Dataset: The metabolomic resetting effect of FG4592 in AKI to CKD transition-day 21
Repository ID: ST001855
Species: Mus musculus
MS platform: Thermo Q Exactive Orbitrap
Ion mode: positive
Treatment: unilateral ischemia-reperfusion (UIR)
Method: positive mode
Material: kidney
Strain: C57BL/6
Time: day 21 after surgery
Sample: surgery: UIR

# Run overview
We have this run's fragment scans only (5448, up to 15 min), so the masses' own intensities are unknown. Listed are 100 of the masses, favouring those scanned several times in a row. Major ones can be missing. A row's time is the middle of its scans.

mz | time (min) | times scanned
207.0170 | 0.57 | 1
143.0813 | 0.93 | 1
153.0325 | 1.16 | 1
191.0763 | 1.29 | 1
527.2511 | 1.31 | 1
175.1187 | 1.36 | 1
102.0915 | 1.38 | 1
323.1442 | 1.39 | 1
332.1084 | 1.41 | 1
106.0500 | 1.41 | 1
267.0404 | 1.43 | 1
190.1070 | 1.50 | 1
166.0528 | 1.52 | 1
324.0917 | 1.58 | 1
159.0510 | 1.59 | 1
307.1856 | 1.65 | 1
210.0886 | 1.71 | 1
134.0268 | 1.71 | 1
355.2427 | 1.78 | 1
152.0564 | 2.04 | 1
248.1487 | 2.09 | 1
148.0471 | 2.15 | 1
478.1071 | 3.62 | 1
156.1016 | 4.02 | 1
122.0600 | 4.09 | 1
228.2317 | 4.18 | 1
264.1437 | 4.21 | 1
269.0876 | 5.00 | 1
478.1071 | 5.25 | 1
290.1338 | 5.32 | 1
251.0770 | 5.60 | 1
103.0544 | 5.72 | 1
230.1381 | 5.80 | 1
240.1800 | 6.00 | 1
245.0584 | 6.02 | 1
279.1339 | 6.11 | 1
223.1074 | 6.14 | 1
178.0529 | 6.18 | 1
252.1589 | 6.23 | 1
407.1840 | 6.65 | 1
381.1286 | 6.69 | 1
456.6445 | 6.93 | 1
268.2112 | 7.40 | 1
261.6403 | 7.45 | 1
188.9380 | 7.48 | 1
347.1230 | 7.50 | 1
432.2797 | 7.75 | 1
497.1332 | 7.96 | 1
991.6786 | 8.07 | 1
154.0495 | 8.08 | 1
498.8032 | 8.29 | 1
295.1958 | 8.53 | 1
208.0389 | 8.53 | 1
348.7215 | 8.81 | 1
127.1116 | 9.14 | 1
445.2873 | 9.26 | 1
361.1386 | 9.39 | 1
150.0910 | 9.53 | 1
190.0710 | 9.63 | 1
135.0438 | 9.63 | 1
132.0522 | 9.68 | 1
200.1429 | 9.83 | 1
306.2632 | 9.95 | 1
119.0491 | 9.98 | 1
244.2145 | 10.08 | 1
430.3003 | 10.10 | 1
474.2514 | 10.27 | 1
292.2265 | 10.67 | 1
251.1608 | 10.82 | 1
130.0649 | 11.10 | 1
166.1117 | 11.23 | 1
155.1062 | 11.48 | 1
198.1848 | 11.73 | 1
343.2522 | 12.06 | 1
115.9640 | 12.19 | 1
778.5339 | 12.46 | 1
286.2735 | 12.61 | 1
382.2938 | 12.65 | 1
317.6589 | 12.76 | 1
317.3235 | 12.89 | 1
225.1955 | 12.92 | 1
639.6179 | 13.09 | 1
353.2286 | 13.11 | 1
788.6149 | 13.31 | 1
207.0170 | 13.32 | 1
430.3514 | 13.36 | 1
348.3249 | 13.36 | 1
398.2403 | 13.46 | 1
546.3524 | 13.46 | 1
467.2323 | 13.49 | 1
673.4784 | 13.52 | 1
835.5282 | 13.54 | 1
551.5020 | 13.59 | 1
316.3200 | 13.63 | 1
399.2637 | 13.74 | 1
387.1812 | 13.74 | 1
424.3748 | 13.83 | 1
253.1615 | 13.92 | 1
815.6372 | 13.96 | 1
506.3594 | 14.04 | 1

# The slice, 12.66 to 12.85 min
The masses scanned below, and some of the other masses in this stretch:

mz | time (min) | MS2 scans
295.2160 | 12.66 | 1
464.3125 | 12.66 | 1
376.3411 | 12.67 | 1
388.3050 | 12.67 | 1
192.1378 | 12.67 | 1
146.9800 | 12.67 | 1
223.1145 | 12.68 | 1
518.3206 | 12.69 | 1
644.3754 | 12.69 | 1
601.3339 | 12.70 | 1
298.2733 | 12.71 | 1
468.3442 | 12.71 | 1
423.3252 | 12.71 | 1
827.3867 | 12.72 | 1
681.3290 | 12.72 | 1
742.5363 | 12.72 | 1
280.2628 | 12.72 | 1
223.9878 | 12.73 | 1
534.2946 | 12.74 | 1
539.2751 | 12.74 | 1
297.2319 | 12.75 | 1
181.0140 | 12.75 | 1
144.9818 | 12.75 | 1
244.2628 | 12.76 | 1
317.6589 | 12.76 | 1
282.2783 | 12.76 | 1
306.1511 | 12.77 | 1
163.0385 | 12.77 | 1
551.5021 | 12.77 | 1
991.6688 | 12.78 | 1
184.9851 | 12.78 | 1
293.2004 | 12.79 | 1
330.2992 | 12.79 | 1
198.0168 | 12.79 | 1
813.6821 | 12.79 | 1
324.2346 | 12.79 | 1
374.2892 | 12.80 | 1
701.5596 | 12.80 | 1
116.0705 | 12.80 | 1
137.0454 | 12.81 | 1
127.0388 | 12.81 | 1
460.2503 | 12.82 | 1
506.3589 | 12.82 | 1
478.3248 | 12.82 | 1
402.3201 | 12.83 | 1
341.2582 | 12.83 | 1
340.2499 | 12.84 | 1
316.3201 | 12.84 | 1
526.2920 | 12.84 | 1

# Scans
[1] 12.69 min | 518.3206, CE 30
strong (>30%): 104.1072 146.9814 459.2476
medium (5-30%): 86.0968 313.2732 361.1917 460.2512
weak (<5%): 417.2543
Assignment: Lipid LPC 16:0 (C24H50NO7P, [M+Na]+), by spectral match. Branching and the place of the chain on the backbone are not determined.
Peak assignments:
- m/z 86.0968 C5H12N+
- m/z 104.1072 C5H14NO+
- m/z 146.9814 C2H5NaO4P+
- m/z 313.2732 C19H37O3+
- m/z 459.2476 C21H41NaO7P+ (loss of C3H9N)

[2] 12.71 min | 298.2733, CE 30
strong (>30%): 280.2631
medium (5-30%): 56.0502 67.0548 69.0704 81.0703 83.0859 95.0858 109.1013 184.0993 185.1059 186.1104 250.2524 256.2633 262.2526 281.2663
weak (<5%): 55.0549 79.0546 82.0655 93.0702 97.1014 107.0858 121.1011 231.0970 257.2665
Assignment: Ion C18H36NO2+, likely [M+H]+ of C18H35NO2; structure open. (p = 0.88).
Peak assignments:
- m/z 55.0549 C4H7+
- m/z 56.0502 C3H6N+
- m/z 67.0548 C5H7+
- m/z 69.0704 C5H9+
- m/z 81.0703 C6H9+
- m/z 82.0655 C5H8N+
- m/z 83.0859 C6H11+
- m/z 93.0702 C7H9+
- m/z 95.0858 C7H11+
- m/z 107.0858 C8H11+
- m/z 109.1013 C8H13+
- m/z 121.1011 C9H13+
- m/z 250.2524 C17H32N+ (loss of CH4O2)
- m/z 256.2633 C16H34NO+ (loss of C2H2O)
- m/z 262.2526 C18H32N+ (loss of 2 H2O)
- m/z 280.2631 C18H34NO+ (loss of H2O)

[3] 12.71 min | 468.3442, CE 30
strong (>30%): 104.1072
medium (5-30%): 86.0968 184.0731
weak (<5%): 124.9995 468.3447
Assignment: Probably LPC O-15:0, C23H50NO6P, as [M+H]+. (p = 0.83).
Peak assignments:
- m/z 86.0968 C5H12N+
- m/z 104.1072 C5H14NO+
- m/z 184.0731 C5H15NO4P+
- m/z 468.3447 C23H51NO6P+ (precursor)

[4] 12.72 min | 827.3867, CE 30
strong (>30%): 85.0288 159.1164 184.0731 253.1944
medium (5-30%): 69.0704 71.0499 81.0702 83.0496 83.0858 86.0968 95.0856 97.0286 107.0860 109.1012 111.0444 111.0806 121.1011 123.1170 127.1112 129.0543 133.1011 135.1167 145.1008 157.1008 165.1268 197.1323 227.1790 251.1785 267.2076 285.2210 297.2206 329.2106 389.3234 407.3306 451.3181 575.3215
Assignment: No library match. No confident formula. By mass alone: 145.1008 C11H13+, 135.1167 C10H15+, 133.1011 C10H13+, 129.0543 C6H9O3+, 123.1170 C9H15+, 121.1011 C9H13+, 111.0806 C7H11O+, 111.0444 C6H7O2+, 109.1012 C8H13+, 107.0860 C8H11+, 97.0286 C5H5O2+, 95.0856 C7H11+, 86.0968 C5H12N+, 85.0288 C4H5O2+, 83.0858 C6H11+, 83.0496 C5H7O+, 81.0702 C6H9+, 69.0704 C5H9+.

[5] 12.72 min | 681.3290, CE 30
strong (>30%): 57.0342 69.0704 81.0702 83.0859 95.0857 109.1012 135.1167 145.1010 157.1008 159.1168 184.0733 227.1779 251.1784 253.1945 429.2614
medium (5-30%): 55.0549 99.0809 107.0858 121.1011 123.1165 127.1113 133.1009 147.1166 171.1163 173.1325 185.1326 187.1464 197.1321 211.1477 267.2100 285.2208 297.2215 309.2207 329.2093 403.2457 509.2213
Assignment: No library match. No confident formula. By mass alone: 173.1325 C13H17+, 159.1168 C12H15+, 147.1166 C11H15+, 145.1010 C11H13+, 135.1167 C10H15+, 133.1009 C10H13+, 123.1165 C9H15+, 121.1011 C9H13+, 109.1012 C8H13+, 107.0858 C8H11+, 99.0809 C6H11O+, 95.0857 C7H11+, 83.0859 C6H11+, 81.0702 C6H9+, 69.0704 C5H9+.

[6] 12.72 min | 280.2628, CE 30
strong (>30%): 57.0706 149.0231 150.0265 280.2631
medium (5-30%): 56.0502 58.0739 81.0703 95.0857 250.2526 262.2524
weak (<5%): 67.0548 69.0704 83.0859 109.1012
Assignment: Best ion formula, uncertain: C18H34NO+. Some main peaks are unassigned, so the spectrum may be mixed. The spectrum may be mixed.

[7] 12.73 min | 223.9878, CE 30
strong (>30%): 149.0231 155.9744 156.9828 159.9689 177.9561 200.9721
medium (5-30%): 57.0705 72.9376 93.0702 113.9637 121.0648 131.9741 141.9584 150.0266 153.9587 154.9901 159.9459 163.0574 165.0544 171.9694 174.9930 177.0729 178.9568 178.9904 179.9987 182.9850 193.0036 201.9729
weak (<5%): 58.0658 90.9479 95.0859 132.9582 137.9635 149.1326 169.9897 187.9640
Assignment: Likely inorganic or metal-containing ion. (p = 0.80)

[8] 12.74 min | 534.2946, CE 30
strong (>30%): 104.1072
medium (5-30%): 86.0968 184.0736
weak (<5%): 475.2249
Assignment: Comes out with scan 1, and the two masses fit one molecule, C24H50NO7P, as [M+Na]+ there and [M+K]+ here. Probably LPC 16:0, C24H50NO7P, as [M+K]+. (p = 0.81).
Peak assignments:
- m/z 86.0968 C5H12N+
- m/z 104.1072 C5H14NO+

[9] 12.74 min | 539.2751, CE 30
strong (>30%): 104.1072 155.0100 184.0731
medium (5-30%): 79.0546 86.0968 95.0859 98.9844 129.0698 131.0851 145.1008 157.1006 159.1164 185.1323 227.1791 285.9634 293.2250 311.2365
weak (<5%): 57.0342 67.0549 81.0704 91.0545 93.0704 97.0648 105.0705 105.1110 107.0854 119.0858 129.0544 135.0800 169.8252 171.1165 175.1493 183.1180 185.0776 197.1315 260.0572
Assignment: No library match. No confident formula. By mass alone: 129.0698 C10H9+, 104.1072 C5H14NO+, 95.0859 C7H11+, 86.0968 C5H12N+, 79.0546 C6H7+. Possible markers: 104.1072 (choline).

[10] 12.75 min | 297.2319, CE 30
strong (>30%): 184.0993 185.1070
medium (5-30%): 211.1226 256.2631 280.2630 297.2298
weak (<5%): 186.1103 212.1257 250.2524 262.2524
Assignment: Tentatively N-(1-Methylheptyl)-N'-phenyl-1,4-benzenediamine, CCCCCCC(C)Nc1ccc(Nc2ccccc2)cc1 or a related isomer (C20H28N2, [M+H]+). (p = 0.65).
Peak assignments:
- m/z 184.0993 C12H12N2+•
- m/z 185.1070 C12H13N2+
- m/z 211.1226 C14H15N2+ (loss of C6H14)
- m/z 297.2298 C20H29N2+ (precursor)
Ranked candidates for C20H28N2 [M+H]+:
- 36% N-(1-Methylheptyl)-N'-phenyl-1,4-benzenediamine, CCCCCCC(C)Nc1ccc(Nc2ccccc2)cc1
- 9% 1-N-(2-ethylhexyl)-4-N-phenylbenzene-1,4-diamine, CCCCC(CC)CNc1ccc(Nc2ccccc2)cc1
- 4% 1-N-octyl-4-N-phenylbenzene-1,4-diamine, CCCCCCCCNc1ccc(Nc2ccccc2)cc1
- 51% something else

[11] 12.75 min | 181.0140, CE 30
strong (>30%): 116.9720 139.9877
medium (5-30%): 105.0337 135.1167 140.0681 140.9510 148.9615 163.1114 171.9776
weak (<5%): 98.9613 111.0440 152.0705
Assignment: Likely inorganic or metal-containing ion. (p = 0.80)

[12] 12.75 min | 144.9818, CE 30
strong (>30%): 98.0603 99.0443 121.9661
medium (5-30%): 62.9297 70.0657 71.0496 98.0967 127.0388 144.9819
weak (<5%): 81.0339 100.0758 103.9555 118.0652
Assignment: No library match. No confident formula.

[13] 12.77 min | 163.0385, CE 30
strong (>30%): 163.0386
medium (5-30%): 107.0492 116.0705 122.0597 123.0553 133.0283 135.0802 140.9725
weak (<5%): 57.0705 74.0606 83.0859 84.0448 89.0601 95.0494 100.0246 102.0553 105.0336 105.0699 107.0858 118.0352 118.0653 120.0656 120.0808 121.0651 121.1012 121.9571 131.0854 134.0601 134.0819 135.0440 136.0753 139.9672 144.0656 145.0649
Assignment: Ion C9H7O3+, likely [M+H]+ of C9H6O3; structure open.

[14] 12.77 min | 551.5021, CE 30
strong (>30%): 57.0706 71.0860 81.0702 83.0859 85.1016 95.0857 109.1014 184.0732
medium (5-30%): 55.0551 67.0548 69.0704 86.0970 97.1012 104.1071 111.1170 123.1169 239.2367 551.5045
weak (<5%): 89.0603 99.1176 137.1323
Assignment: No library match. No confident formula. By mass alone: 123.1169 C9H15+, 111.1170 C8H15+, 109.1014 C8H13+, 104.1071 C5H14NO+, 97.1012 C7H13+, 95.0857 C7H11+, 86.0970 C5H12N+, 85.1016 C6H13+, 83.0859 C6H11+, 81.0702 C6H9+, 71.0860 C5H11+, 69.0704 C5H9+, 67.0548 C5H7+. Possible markers: 104.1071 (choline).

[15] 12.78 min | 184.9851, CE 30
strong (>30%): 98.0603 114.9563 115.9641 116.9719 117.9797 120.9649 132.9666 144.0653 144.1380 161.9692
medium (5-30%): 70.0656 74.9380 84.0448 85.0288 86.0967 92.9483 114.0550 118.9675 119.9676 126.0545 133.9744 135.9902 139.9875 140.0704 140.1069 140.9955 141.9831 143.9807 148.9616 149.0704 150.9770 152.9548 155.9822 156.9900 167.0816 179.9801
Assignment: Likely inorganic or metal-containing ion. (p = 0.80)

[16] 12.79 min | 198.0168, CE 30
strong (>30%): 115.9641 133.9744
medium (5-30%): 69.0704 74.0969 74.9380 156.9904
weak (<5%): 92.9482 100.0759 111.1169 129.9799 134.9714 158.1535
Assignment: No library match. No confident formula.

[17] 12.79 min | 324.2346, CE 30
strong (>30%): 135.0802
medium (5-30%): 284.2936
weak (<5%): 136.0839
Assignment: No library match. Ranked ion formulas (unconfirmed): C19H34NOS+, score 0.73. The first would be C19H33NOS as [M+H]+. By mass alone: 135.0802 C9H11O+.

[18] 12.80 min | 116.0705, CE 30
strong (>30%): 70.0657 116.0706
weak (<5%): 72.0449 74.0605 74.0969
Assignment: Ion formula C5H10NO2+; adduct and structure open. (p = 1.00).
Peak assignments:
- m/z 70.0657 C4H8N+ (loss of CH2O2)
- m/z 72.0449 C3H6NO+ (loss of C2H4O)
- m/z 116.0706 C5H10NO2+ (precursor)

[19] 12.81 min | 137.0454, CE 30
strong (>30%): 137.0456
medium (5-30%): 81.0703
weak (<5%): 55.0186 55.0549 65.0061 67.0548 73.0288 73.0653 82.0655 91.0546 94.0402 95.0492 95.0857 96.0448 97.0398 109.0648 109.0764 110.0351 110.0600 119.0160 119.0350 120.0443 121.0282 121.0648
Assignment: Ion formula C5H5N4O+; adduct and structure open.

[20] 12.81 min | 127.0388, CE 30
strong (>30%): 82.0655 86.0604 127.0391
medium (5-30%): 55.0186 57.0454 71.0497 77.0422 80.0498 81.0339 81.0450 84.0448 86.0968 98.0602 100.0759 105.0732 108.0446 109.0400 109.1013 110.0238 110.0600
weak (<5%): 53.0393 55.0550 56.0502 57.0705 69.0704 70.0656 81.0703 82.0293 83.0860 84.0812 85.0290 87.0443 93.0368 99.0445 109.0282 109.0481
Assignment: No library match. No confident formula. Precursor loses H2O to 109.0282, CO to 99.0445, CH2O2 to 81.0339. By mass alone: 109.0282 C6H5O2+, 99.0445 C5H7O2+, 87.0443 C4H7O2+, 85.0290 C4H5O2+, 82.0293 C4H4NO+, 81.0450 C4H5N2+, 81.0339 C5H5O+, 71.0497 C4H7O+.

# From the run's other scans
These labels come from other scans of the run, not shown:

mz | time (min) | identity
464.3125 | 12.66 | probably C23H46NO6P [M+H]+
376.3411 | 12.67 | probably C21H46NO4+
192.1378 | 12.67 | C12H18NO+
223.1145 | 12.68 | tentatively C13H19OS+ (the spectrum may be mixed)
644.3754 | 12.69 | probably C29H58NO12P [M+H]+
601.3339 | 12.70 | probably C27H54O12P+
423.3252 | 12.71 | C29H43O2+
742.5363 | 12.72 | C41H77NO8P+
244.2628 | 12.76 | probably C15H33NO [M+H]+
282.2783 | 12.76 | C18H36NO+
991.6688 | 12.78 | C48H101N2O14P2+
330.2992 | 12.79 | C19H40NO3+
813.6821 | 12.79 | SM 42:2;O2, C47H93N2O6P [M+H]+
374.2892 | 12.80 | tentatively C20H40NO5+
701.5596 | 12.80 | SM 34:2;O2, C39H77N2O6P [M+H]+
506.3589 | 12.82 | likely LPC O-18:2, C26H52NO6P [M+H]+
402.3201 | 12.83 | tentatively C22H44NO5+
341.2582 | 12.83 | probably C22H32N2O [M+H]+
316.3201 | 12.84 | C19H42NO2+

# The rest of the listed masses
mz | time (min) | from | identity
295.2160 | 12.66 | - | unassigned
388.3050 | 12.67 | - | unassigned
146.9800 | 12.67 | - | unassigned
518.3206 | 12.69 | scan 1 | putatively LPC 16:0, C24H50NO7P [M+Na]+
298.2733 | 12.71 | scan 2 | probably C18H35NO2 [M+H]+
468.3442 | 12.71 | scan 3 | likely LPC O-15:0, C23H50NO6P [M+H]+
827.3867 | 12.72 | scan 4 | unassigned
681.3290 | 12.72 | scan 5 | unassigned
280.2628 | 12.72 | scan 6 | tentatively C18H34NO+ (the spectrum may be mixed)
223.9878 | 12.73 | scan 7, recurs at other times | probably an inorganic or metal-containing ion (perhaps background, or a peak's tail)
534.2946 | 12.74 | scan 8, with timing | probably [M+K]+ of the molecule that gives 518.3206 (putatively LPC 16:0)
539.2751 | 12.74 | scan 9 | unassigned
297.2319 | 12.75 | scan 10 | tentatively N-(1-Methylheptyl)-N'-phenyl-1,4-benzenediamine or an isomer, C20H28N2 [M+H]+
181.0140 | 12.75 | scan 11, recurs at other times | probably an inorganic or metal-containing ion (perhaps background, or a peak's tail)
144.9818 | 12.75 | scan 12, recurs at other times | unassigned (perhaps background, or a peak's tail)
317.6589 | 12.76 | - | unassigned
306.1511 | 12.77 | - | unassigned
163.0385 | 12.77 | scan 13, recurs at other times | probably C9H6O3 [M+H]+ (perhaps background, or a peak's tail)
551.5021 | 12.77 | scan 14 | unassigned
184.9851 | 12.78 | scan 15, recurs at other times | probably an inorganic or metal-containing ion (perhaps background, or a peak's tail)
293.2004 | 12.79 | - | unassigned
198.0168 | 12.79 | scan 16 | unassigned
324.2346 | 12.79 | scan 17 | unassigned
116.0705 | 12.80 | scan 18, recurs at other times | C5H10NO2+ (perhaps background, or a peak's tail)
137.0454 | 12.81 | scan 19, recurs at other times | probably C5H5N4O+ (perhaps background, or a peak's tail)
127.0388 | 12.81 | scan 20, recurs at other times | unassigned (perhaps background, or a peak's tail)
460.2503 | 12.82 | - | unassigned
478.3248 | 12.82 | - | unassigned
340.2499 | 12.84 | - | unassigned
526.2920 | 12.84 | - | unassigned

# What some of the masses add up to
- At 12.69 min, 2 masses probably come from one molecule, putatively LPC 16:0 (C24H50NO7P): 518.3206 [M+Na]+ and 534.2946 [M+K]+.